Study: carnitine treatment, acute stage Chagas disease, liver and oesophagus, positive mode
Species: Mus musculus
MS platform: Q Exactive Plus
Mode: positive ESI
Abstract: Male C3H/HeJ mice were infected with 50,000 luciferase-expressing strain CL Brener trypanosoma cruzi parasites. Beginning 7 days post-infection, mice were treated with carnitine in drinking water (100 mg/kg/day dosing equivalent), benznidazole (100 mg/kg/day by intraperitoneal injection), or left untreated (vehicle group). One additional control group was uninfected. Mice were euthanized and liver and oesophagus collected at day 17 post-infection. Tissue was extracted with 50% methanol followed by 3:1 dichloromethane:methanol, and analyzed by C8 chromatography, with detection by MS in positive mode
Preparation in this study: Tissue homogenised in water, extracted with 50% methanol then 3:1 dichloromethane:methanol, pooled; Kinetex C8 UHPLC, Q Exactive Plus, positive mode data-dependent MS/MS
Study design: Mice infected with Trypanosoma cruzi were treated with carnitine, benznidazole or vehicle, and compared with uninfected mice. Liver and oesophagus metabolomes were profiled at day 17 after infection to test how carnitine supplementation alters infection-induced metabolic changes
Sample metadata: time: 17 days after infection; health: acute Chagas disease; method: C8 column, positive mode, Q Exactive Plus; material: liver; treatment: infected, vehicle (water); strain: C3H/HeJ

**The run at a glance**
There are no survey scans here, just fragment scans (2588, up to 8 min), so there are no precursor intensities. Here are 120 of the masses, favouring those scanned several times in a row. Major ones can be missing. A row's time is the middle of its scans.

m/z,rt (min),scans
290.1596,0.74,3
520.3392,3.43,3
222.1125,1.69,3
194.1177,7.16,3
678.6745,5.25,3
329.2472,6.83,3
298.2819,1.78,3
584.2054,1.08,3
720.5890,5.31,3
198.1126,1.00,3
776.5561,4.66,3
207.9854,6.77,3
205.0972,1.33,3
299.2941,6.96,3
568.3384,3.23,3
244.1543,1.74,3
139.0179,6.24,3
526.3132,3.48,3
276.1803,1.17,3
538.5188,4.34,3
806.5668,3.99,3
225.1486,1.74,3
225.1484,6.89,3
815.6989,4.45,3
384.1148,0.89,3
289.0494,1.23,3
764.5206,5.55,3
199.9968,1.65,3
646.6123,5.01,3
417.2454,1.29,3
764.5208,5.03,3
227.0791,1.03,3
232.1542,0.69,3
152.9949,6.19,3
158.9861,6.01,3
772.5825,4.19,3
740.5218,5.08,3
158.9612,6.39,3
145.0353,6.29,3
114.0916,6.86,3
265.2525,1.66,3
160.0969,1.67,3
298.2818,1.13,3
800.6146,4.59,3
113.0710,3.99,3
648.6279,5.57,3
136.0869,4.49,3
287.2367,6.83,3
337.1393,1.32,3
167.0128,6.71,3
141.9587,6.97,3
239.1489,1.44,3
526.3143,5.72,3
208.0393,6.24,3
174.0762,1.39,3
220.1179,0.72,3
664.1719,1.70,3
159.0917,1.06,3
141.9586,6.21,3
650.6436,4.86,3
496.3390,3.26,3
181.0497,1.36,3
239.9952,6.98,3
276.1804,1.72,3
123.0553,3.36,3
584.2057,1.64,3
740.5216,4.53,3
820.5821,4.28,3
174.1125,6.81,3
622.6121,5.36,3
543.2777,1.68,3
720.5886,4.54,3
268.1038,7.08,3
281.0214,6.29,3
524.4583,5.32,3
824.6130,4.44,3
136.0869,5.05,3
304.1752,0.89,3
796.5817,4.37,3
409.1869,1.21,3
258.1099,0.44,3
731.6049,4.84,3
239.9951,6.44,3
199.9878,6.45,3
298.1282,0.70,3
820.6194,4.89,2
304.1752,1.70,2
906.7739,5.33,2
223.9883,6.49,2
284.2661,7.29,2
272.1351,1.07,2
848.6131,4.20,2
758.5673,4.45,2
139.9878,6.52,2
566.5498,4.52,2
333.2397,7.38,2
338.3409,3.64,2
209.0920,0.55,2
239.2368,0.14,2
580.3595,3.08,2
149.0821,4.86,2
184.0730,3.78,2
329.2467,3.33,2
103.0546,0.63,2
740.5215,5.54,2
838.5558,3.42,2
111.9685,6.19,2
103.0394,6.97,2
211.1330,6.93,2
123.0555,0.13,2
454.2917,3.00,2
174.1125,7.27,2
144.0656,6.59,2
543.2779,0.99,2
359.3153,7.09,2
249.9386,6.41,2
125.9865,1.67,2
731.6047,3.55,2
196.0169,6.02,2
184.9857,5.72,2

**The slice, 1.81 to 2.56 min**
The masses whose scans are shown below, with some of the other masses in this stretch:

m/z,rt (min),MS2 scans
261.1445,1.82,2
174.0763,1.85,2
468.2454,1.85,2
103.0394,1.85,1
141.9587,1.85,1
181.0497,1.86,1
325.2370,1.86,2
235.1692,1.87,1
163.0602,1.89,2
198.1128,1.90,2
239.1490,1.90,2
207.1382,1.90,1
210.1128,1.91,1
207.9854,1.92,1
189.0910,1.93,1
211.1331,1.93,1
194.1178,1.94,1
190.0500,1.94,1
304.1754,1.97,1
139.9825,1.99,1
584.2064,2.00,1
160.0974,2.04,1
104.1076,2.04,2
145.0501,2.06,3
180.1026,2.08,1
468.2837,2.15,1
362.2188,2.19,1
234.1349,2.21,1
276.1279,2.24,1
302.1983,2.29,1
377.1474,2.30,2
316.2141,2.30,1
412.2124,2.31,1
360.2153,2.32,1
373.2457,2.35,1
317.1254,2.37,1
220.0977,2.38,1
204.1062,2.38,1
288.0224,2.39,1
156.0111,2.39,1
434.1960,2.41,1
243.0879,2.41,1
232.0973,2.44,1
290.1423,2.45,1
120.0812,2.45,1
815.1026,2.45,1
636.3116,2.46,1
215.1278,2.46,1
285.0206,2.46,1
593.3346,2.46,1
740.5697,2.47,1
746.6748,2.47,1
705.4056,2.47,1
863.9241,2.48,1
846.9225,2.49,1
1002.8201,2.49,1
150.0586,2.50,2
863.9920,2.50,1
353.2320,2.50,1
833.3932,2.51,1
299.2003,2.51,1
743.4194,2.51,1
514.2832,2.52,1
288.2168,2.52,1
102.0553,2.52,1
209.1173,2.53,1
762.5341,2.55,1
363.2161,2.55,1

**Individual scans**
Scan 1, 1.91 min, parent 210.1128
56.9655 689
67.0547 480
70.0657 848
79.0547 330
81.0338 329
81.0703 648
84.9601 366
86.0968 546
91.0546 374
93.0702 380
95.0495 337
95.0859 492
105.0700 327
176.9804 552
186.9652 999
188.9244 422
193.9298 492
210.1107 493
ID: Best ion formula, uncertain: C11H16NO3+. A better scan would help confirm this. Confidence 0.74.
Peak formulas, by exact mass:
- 67.0547: C5H7+
- 70.0657: C4H8N+
- 79.0547: C6H7+
- 81.0338: C5H5O+
- 81.0703: C6H9+
- 86.0968: C5H12N+
- 91.0546: C7H7+
- 93.0702: C7H9+
- 95.0495: C6H7O+
- 95.0859: C7H11+
- 105.0700: C8H9+
- 210.1107: C11H16NO3+ (precursor)

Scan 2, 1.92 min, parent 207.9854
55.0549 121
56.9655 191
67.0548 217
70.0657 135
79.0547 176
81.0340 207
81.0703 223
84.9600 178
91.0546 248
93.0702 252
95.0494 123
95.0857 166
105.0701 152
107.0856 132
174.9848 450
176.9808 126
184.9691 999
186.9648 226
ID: No formula scored well. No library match.

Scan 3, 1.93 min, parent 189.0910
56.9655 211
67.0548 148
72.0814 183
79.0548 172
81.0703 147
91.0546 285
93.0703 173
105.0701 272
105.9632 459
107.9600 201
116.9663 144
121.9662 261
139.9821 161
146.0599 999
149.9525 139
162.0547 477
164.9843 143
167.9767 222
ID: Low-mass fragments fit 105.0701 C8H9+, 93.0703 C7H9+, 91.0546 C7H7+, 81.0703 C6H9+, 79.0548 C6H7+, 72.0814 C4H10N+, 67.0548 C5H7+. Commonly read as 91.0546 (benzyl or tropylium), though other structures fit. No formula scored well. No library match.

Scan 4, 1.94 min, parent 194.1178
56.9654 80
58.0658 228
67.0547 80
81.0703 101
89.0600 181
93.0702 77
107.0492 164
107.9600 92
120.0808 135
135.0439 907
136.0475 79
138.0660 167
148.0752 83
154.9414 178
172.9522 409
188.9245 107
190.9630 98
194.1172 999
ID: C11H16NO2+; most likely C11H15NO2 as [M+H]+. No structure assigned. Confidence 0.77.
Peak formulas, by exact mass:
- 58.0658: C3H8N+
- 67.0547: C5H7+
- 81.0703: C6H9+
- 93.0702: C7H9+
- 107.0492: C7H7O+
- 120.0808: C8H10N+
- 135.0439: C8H7O2+
- 148.0752: C9H10NO+
- 194.1172: C11H16NO2+ (precursor)

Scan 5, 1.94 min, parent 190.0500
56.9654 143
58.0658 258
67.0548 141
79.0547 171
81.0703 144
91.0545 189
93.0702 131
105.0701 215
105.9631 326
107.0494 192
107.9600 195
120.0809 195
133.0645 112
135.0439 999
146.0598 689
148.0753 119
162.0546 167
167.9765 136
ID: Ion formula C10H8NO3+; adduct and structure open. A better scan would help confirm this.

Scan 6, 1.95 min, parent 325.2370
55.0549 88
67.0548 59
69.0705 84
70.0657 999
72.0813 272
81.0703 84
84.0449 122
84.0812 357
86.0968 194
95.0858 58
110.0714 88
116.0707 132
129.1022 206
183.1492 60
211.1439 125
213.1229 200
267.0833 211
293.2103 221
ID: Low-mass fragments fit 116.0707 C5H10NO2+, 110.0714 C5H8N3+, 95.0858 C7H11+, 86.0968 C5H12N+, 84.0812 C5H10N+, 84.0449 C4H6NO+, 81.0703 C6H9+, 72.0813 C4H10N+, 70.0657 C4H8N+, 69.0705 C5H9+, 67.0548 C5H7+, 55.0549 C4H7+. Commonly read as 86.0968 (leucine or isoleucine immonium), 84.0812 (lysine or pipecolate immonium), 70.0657 (proline immonium), though other structures fit. No formula scored well. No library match.

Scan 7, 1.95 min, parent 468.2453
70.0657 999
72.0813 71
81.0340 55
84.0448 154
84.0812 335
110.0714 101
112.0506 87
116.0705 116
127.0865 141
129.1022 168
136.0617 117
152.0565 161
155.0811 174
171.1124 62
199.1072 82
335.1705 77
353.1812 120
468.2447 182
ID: C21H34N5O7+; most likely C21H33N5O7 as [M+H]+. No structure assigned. Confidence 0.93. Class: Polypeptides.
Structure candidates for C21H33N5O7 [M+H]+, most likely first:
- CC(O)C(NC(=O)C1CCCN1C(=O)CNC(=O)C1CCCN1)C(=O)N1CCCC1C(=O)O (in silico) 19%
- something else 81%
Peak formulas, by exact mass:
- 70.0657: C4H8N+
- 72.0813: C4H10N+
- 81.0340: C5H5O+
- 84.0448: C4H6NO+
- 84.0812: C5H10N+
- 110.0714: C5H8N3+
- 112.0506: C4H6N3O+
- 116.0705: C5H10NO2+
- 127.0865: C6H11N2O+
- 129.1022: C6H13N2O+
- 155.0811: C7H11N2O2+
- 171.1124: C8H15N2O2+
- 199.1072: C9H15N2O3+
- 335.1705: C16H23N4O4+
- 353.1812: C16H25N4O5+
- 468.2447: C21H34N5O7+ (precursor)

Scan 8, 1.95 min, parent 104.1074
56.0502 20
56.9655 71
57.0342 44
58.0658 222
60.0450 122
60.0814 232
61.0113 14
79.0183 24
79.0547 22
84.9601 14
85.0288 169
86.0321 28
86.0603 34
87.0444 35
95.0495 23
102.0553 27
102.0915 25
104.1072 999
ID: Best ion formula, uncertain: C5H14NO+. Confidence 0.83.
Peak formulas, by exact mass:
- 56.0502: C3H6N+
- 57.0342: C3H5O+
- 58.0658: C3H8N+
- 60.0450: C2H6NO+
- 60.0814: C3H10N+
- 104.1072: C5H14NO+ (precursor)

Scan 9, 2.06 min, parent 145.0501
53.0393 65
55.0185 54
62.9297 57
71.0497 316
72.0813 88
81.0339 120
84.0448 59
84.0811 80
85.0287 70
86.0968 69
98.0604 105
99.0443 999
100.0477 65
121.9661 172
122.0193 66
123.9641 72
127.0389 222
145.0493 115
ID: Ion formula C6H9O4+; adduct and structure open. Confidence 1.00.
Peak formulas, by exact mass:
- 53.0393: C4H5+
- 55.0185: C3H3O+
- 71.0497: C4H7O+
- 81.0339: C5H5O+
- 85.0287: C4H5O2+
- 99.0443: C5H7O2+
- 127.0389: C6H7O3+
- 145.0493: C6H9O4+ (precursor)

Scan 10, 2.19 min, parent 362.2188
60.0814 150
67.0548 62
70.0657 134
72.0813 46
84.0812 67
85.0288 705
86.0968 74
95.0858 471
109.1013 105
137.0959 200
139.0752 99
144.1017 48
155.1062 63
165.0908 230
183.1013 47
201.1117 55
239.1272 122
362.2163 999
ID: [M+H]+ of CAR 10:1;O3, C17H31NO7. Confidence 0.97.
Peak formulas, by exact mass:
- 60.0814: C3H10N+
- 67.0548: C5H7+
- 70.0657: C4H8N+
- 72.0813: C4H10N+
- 84.0812: C5H10N+
- 85.0288: C4H5O2+
- 86.0968: C5H12N+
- 95.0858: C7H11+
- 109.1013: C8H13+
- 137.0959: C9H13O+
- 139.0752: C8H11O2+
- 144.1017: C7H14NO2+
- 155.1062: C9H15O2+
- 165.0908: C10H13O2+
- 183.1013: C10H15O3+
- 201.1117: C10H17O4+
- 362.2163: C17H32NO7+ (precursor)

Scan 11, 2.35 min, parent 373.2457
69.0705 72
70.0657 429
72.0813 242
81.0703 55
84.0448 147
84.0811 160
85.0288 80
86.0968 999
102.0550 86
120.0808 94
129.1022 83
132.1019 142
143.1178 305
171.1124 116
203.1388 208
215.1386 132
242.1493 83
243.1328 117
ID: C17H33N4O5+; most likely C17H32N4O5 as [M+H]+. No structure assigned. Confidence 0.96.
Peak formulas, by exact mass:
- 69.0705: C5H9+
- 70.0657: C4H8N+
- 72.0813: C4H10N+
- 81.0703: C6H9+
- 84.0448: C4H6NO+
- 84.0811: C5H10N+
- 85.0288: C4H5O2+
- 86.0968: C5H12N+
- 102.0550: C4H8NO2+
- 120.0808: C8H10N+
- 129.1022: C6H13N2O+
- 132.1019: C6H14NO2+
- 143.1178: C7H15N2O+
- 171.1124: C8H15N2O2+
- 203.1388: C9H19N2O3+
- 215.1386: C10H19N2O3+
- 242.1493: C11H20N3O3+

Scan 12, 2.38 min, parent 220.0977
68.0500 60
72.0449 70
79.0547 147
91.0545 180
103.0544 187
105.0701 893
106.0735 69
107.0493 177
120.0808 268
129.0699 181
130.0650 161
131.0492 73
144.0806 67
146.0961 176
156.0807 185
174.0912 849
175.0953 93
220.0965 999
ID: Ion formula C12H14NO3+; adduct and structure open. Confidence 0.99.
Peak formulas, by exact mass:
- 68.0500: C4H6N+
- 72.0449: C3H6NO+
- 79.0547: C6H7+
- 91.0545: C7H7+
- 103.0544: C8H7+
- 105.0701: C8H9+
- 107.0493: C7H7O+
- 120.0808: C8H10N+
- 129.0699: C10H9+
- 130.0650: C9H8N+
- 131.0492: C9H7O+
- 144.0806: C10H10N+
- 146.0961: C10H12N+
- 156.0807: C11H10N+
- 174.0912: C11H12NO+
- 220.0965: C12H14NO3+ (precursor)

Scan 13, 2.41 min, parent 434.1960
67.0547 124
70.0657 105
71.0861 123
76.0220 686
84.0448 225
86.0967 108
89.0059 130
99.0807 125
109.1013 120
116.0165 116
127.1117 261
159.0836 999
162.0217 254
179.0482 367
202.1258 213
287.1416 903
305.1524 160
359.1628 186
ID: C18H32N3O7S+; most likely C18H31N3O7S as [M+H]+. No structure assigned. Confidence 0.97.
Structure candidates for C18H31N3O7S [M+H]+, most likely first:
- CCCCCC(=O)CCSCC(NC(=O)CCC(N)C(=O)O)C(=O)NCC(=O)O (in silico) 21%
- something else 79%
Peak formulas, by exact mass:
- 67.0547: C5H7+
- 70.0657: C4H8N+
- 71.0861: C5H11+
- 76.0220: C2H6NS+
- 84.0448: C4H6NO+
- 86.0967: C5H12N+
- 89.0059: C3H5OS+
- 99.0807: C6H11O+
- 109.1013: C8H13+
- 116.0165: C4H6NOS+
- 127.1117: C8H15O+
- 159.0836: C8H15OS+
- 162.0217: C5H8NO3S+
- 179.0482: C5H11N2O3S+
- 202.1258: C10H20NOS+
- 287.1416: C13H23N2O3S+
- 305.1524: C13H25N2O4S+
- 359.1628: C16H27N2O5S+

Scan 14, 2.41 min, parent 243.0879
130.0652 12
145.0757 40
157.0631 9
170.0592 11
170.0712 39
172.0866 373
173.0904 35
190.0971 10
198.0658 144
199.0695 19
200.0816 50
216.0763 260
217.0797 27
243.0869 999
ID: [M+H]+, C12H10N4O2, [nH]1c(=O)[nH]c(=O)c2nc3cc(C)c(C)cc3nc12, lumichrome [level 2].
Peak formulas, by exact mass:
- 130.0652: C9H8N+
- 145.0757: C9H9N2+
- 170.0712: C10H8N3+
- 172.0866: C10H10N3+
- 198.0658: C11H8N3O+
- 200.0816: C11H10N3O+
- 216.0763: C11H10N3O2+
- 243.0869: C12H11N4O2+ (precursor)

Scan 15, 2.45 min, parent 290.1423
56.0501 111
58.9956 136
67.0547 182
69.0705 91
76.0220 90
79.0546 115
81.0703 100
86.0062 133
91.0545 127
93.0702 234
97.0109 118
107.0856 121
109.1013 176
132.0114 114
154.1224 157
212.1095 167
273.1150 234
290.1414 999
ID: Best ion formula, uncertain: C13H24NO4S+. Confidence 0.64.
Peak formulas, by exact mass:
- 56.0501: C3H6N+
- 58.9956: C2H3S+
- 67.0547: C5H7+
- 69.0705: C5H9+
- 76.0220: C2H6NS+
- 79.0546: C6H7+
- 81.0703: C6H9+
- 86.0062: C3H4NS+
- 91.0545: C7H7+
- 93.0702: C7H9+
- 97.0109: C5H5S+
- 107.0856: C8H11+
- 109.1013: C8H13+
- 132.0114: C4H6NO2S+
- 154.1224: C9H16NO+
- 273.1150: C13H21O4S+
- 290.1414: C13H24NO4S+ (precursor)

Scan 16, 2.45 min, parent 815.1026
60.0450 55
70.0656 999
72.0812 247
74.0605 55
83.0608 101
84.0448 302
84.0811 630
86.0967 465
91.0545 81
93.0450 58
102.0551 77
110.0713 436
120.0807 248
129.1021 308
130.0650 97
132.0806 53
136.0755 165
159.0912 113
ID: Low-mass fragments fit 159.0912 C10H11N2+, 132.0806 C9H10N+, 130.0650 C9H8N+, 120.0807 C8H10N+, 110.0713 C5H8N3+, 102.0551 C4H8NO2+, 93.0450 C5H5N2+, 91.0545 C7H7+, 86.0967 C5H12N+, 84.0811 C5H10N+, 84.0448 C4H6NO+, 83.0608 C4H7N2+, 74.0605 C3H8NO+, 72.0812 C4H10N+, 70.0656 C4H8N+, 60.0450 C2H6NO+. Commonly read as 120.0807 (phenylalanine immonium), 110.0713 (histidine immonium), 86.0967 (leucine or isoleucine immonium), though other structures fit. No formula scored well. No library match.

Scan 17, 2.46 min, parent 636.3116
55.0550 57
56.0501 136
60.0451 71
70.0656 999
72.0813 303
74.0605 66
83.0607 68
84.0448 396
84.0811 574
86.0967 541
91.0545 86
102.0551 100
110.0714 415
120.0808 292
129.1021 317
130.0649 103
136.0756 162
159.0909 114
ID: Low-mass fragments fit 130.0649 C9H8N+, 120.0808 C8H10N+, 110.0714 C5H8N3+, 102.0551 C4H8NO2+, 91.0545 C7H7+, 86.0967 C5H12N+, 84.0811 C5H10N+, 84.0448 C4H6NO+, 83.0607 C4H7N2+, 74.0605 C3H8NO+, 72.0813 C4H10N+, 70.0656 C4H8N+, 60.0451 C2H6NO+, 56.0501 C3H6N+, 55.0550 C4H7+. Commonly read as 120.0808 (phenylalanine immonium), 110.0714 (histidine immonium), 84.0811 (lysine or pipecolate immonium), though other structures fit. No formula scored well. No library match.

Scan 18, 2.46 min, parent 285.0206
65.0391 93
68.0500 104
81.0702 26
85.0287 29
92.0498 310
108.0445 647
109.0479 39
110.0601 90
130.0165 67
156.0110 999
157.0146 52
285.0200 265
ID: Level 2: Sulfachloropyridazine | C10H9ClN4O2S | [M+H]+ | Nc1ccc(S(=O)(=O)Nc2ccc(Cl)nn2)cc1 The isomer Sulfaclozine (Nc1ccc(S(=O)(=O)Nc2cncc(Cl)n2)cc1) fits about as well.
Peak formulas, by exact mass:
- 65.0391: C5H5+
- 68.0500: C4H6N+
- 92.0498: C6H6N+
- 108.0445: C6H6NO+
- 110.0601: C6H8NO+
- 130.0165: C4H5ClN3+
- 156.0110: C6H6NO2S+
- 285.0200: C10H10ClN4O2S+ (precursor)

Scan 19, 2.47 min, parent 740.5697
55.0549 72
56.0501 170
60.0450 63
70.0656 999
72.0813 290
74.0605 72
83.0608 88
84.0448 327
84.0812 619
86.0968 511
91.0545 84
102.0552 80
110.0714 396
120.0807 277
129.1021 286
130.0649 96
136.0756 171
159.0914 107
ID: Low-mass fragments fit 159.0914 C10H11N2+, 130.0649 C9H8N+, 120.0807 C8H10N+, 110.0714 C5H8N3+, 102.0552 C4H8NO2+, 91.0545 C7H7+, 86.0968 C5H12N+, 84.0812 C5H10N+, 84.0448 C4H6NO+, 83.0608 C4H7N2+, 74.0605 C3H8NO+, 72.0813 C4H10N+, 70.0656 C4H8N+, 60.0450 C2H6NO+, 56.0501 C3H6N+, 55.0549 C4H7+. Commonly read as 120.0807 (phenylalanine immonium), 110.0714 (histidine immonium), 86.0968 (leucine or isoleucine immonium), though other structures fit. No formula scored well. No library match.

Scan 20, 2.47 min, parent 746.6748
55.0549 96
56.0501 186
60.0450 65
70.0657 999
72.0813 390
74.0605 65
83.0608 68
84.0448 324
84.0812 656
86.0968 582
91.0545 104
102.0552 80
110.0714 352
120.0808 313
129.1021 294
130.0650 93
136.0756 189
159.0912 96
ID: Low-mass fragments fit 159.0912 C10H11N2+, 130.0650 C9H8N+, 120.0808 C8H10N+, 110.0714 C5H8N3+, 102.0552 C4H8NO2+, 91.0545 C7H7+, 86.0968 C5H12N+, 84.0812 C5H10N+, 84.0448 C4H6NO+, 83.0608 C4H7N2+, 74.0605 C3H8NO+, 72.0813 C4H10N+, 70.0657 C4H8N+, 60.0450 C2H6NO+, 56.0501 C3H6N+, 55.0549 C4H7+. Commonly read as 120.0808 (phenylalanine immonium), 110.0714 (histidine immonium), 86.0968 (leucine or isoleucine immonium), though other structures fit. Candidate ion formulas, none certain: C46H88N3O4+, score 0.16. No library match.

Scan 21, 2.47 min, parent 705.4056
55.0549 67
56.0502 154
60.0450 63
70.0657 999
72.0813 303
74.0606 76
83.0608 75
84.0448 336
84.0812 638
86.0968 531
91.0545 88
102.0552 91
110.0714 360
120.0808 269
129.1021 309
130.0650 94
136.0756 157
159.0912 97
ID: Low-mass fragments fit 159.0912 C10H11N2+, 130.0650 C9H8N+, 120.0808 C8H10N+, 110.0714 C5H8N3+, 102.0552 C4H8NO2+, 91.0545 C7H7+, 86.0968 C5H12N+, 84.0812 C5H10N+, 84.0448 C4H6NO+, 83.0608 C4H7N2+, 74.0606 C3H8NO+, 72.0813 C4H10N+, 70.0657 C4H8N+, 60.0450 C2H6NO+, 56.0502 C3H6N+, 55.0549 C4H7+. Commonly read as 120.0808 (phenylalanine immonium), 110.0714 (histidine immonium), 86.0968 (leucine or isoleucine immonium), though other structures fit. No formula scored well. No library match.

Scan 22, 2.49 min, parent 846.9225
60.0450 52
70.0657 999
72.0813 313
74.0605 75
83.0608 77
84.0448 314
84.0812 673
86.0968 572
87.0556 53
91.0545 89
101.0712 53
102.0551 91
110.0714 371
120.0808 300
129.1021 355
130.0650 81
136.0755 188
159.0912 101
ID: Low-mass fragments fit 159.0912 C10H11N2+, 130.0650 C9H8N+, 120.0808 C8H10N+, 110.0714 C5H8N3+, 102.0551 C4H8NO2+, 101.0712 C4H9N2O+, 91.0545 C7H7+, 87.0556 C3H7N2O+, 86.0968 C5H12N+, 84.0812 C5H10N+, 84.0448 C4H6NO+, 83.0608 C4H7N2+, 74.0605 C3H8NO+, 72.0813 C4H10N+, 70.0657 C4H8N+, 60.0450 C2H6NO+. Commonly read as 120.0808 (phenylalanine immonium), 110.0714 (histidine immonium), 86.0968 (leucine or isoleucine immonium), though other structures fit. No formula scored well. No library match.

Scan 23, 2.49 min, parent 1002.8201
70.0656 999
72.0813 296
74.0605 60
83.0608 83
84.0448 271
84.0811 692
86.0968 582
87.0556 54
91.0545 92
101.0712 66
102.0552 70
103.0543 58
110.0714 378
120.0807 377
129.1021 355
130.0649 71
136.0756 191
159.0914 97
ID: Low-mass fragments fit 159.0914 C10H11N2+, 130.0649 C9H8N+, 120.0807 C8H10N+, 110.0714 C5H8N3+, 103.0543 C8H7+, 102.0552 C4H8NO2+, 101.0712 C4H9N2O+, 91.0545 C7H7+, 87.0556 C3H7N2O+, 86.0968 C5H12N+, 84.0811 C5H10N+, 84.0448 C4H6NO+, 83.0608 C4H7N2+, 74.0605 C3H8NO+, 72.0813 C4H10N+, 70.0656 C4H8N+. Commonly read as 120.0807 (phenylalanine immonium), 110.0714 (histidine immonium), 86.0968 (leucine or isoleucine immonium), though other structures fit. No formula scored well. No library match.

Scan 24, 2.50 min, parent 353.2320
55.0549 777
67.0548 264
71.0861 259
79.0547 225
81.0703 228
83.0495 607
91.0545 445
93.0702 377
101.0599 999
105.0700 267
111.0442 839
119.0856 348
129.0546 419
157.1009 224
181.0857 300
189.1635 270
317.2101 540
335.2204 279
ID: Ion formula C20H33O5+; adduct and structure open. Confidence 1.00.
Peak formulas, by exact mass:
- 55.0549: C4H7+
- 67.0548: C5H7+
- 71.0861: C5H11+
- 79.0547: C6H7+
- 81.0703: C6H9+
- 83.0495: C5H7O+
- 91.0545: C7H7+
- 93.0702: C7H9+
- 101.0599: C5H9O2+
- 105.0700: C8H9+
- 111.0442: C6H7O2+
- 119.0856: C9H11+
- 129.0546: C6H9O3+
- 157.1009: C12H13+
- 181.0857: C10H13O3+
- 189.1635: C14H21+
- 317.2101: C20H29O3+

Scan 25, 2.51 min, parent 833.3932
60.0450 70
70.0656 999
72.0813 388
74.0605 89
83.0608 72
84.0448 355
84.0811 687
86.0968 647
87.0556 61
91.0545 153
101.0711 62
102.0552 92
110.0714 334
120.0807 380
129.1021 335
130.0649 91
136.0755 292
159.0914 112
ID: Low-mass fragments fit 159.0914 C10H11N2+, 130.0649 C9H8N+, 120.0807 C8H10N+, 110.0714 C5H8N3+, 102.0552 C4H8NO2+, 101.0711 C4H9N2O+, 91.0545 C7H7+, 87.0556 C3H7N2O+, 86.0968 C5H12N+, 84.0811 C5H10N+, 84.0448 C4H6NO+, 83.0608 C4H7N2+, 74.0605 C3H8NO+, 72.0813 C4H10N+, 70.0656 C4H8N+, 60.0450 C2H6NO+. Commonly read as 120.0807 (phenylalanine immonium), 110.0714 (histidine immonium), 91.0545 (benzyl or tropylium), though other structures fit. No formula scored well. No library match.

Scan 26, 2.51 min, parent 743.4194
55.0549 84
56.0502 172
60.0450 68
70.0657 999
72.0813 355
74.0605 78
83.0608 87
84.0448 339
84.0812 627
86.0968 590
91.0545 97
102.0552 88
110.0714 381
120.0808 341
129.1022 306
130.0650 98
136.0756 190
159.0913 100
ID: Low-mass fragments fit 159.0913 C10H11N2+, 130.0650 C9H8N+, 120.0808 C8H10N+, 110.0714 C5H8N3+, 102.0552 C4H8NO2+, 91.0545 C7H7+, 86.0968 C5H12N+, 84.0812 C5H10N+, 84.0448 C4H6NO+, 83.0608 C4H7N2+, 74.0605 C3H8NO+, 72.0813 C4H10N+, 70.0657 C4H8N+, 60.0450 C2H6NO+, 56.0502 C3H6N+, 55.0549 C4H7+. Commonly read as 120.0808 (phenylalanine immonium), 110.0714 (histidine immonium), 86.0968 (leucine or isoleucine immonium), though other structures fit. No formula scored well. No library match.

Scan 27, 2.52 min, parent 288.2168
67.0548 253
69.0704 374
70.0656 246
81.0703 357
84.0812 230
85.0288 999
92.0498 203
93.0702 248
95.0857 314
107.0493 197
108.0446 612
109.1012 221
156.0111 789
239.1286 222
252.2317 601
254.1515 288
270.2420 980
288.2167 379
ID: Best ion formula, uncertain: C15H30NO4+. Confidence 0.64.
Peak formulas, by exact mass:
- 67.0548: C5H7+
- 69.0704: C5H9+
- 70.0656: C4H8N+
- 81.0703: C6H9+
- 84.0812: C5H10N+
- 85.0288: C4H5O2+
- 92.0498: C6H6N+
- 93.0702: C7H9+
- 95.0857: C7H11+
- 107.0493: C7H7O+
- 108.0446: C6H6NO+
- 109.1012: C8H13+
- 288.2167: C15H30NO4+ (precursor)

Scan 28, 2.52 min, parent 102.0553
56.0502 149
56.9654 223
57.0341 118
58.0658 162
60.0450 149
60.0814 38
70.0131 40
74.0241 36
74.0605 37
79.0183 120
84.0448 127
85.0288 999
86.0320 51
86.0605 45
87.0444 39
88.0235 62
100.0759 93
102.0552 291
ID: Ion formula C4H8NO2+; adduct and structure open. Confidence 0.92.
Peak formulas, by exact mass:
- 56.0502: C3H6N+
- 57.0341: C3H5O+
- 58.0658: C3H8N+
- 60.0450: C2H6NO+
- 84.0448: C4H6NO+
- 85.0288: C4H5O2+
- 102.0552: C4H8NO2+ (precursor)

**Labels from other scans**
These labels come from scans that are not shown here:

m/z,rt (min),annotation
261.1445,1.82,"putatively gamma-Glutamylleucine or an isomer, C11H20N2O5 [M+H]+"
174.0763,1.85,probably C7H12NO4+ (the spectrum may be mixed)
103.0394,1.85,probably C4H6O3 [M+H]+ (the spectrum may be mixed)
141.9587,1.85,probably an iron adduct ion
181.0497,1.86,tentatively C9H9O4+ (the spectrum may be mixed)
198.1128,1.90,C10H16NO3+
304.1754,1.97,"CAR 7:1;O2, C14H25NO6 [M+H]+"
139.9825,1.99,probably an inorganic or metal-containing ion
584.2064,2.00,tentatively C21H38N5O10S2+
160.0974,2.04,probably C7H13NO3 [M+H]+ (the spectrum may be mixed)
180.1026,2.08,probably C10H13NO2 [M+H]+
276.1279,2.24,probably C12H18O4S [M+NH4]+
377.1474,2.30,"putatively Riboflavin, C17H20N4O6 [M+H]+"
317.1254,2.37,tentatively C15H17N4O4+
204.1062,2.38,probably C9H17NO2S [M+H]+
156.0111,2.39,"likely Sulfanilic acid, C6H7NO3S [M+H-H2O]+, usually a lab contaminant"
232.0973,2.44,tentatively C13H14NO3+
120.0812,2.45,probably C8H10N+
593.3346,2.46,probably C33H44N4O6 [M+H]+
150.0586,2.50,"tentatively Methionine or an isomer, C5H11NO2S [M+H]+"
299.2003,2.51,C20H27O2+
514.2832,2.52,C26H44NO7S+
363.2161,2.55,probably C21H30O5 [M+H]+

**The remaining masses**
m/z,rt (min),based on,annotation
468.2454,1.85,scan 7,probably C21H33N5O7 [M+H]+
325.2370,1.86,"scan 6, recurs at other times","not assigned (perhaps background, or a peak's tail)"
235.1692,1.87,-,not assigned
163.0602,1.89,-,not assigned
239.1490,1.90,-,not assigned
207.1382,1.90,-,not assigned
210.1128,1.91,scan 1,tentatively C11H16NO3+
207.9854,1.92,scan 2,not assigned
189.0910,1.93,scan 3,not assigned
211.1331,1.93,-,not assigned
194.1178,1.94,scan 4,probably C11H15NO2 [M+H]+
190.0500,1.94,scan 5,probably C10H8NO3+
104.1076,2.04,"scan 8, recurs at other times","tentatively C5H14NO+ (perhaps background, or a peak's tail)"
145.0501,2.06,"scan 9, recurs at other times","C6H9O4+ (perhaps background, or a peak's tail)"
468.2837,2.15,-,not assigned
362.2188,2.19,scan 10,"CAR 10:1;O3, C17H31NO7 [M+H]+"
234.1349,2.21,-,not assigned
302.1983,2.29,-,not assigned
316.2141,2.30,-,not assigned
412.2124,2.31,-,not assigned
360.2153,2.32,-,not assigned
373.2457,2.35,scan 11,probably C17H32N4O5 [M+H]+
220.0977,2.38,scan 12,C12H14NO3+
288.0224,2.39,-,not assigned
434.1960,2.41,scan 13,probably C18H31N3O7S [M+H]+
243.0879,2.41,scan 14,"putatively lumichrome, C12H10N4O2 [M+H]+"
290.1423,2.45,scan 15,tentatively C13H24NO4S+
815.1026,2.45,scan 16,not assigned
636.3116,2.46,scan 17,not assigned
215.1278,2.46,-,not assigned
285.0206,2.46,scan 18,"putatively Sulfachloropyridazine or an isomer, C10H9ClN4O2S [M+H]+, often an added standard"
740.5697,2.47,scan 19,not assigned
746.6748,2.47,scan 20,not assigned
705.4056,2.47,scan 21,not assigned
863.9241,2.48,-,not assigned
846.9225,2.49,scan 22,not assigned
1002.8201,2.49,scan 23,not assigned
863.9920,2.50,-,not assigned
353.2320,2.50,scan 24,C20H33O5+
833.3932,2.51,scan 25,not assigned
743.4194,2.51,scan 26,not assigned
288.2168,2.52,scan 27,tentatively C15H30NO4+
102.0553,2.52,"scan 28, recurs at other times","C4H8NO2+ (perhaps background, or a peak's tail)"
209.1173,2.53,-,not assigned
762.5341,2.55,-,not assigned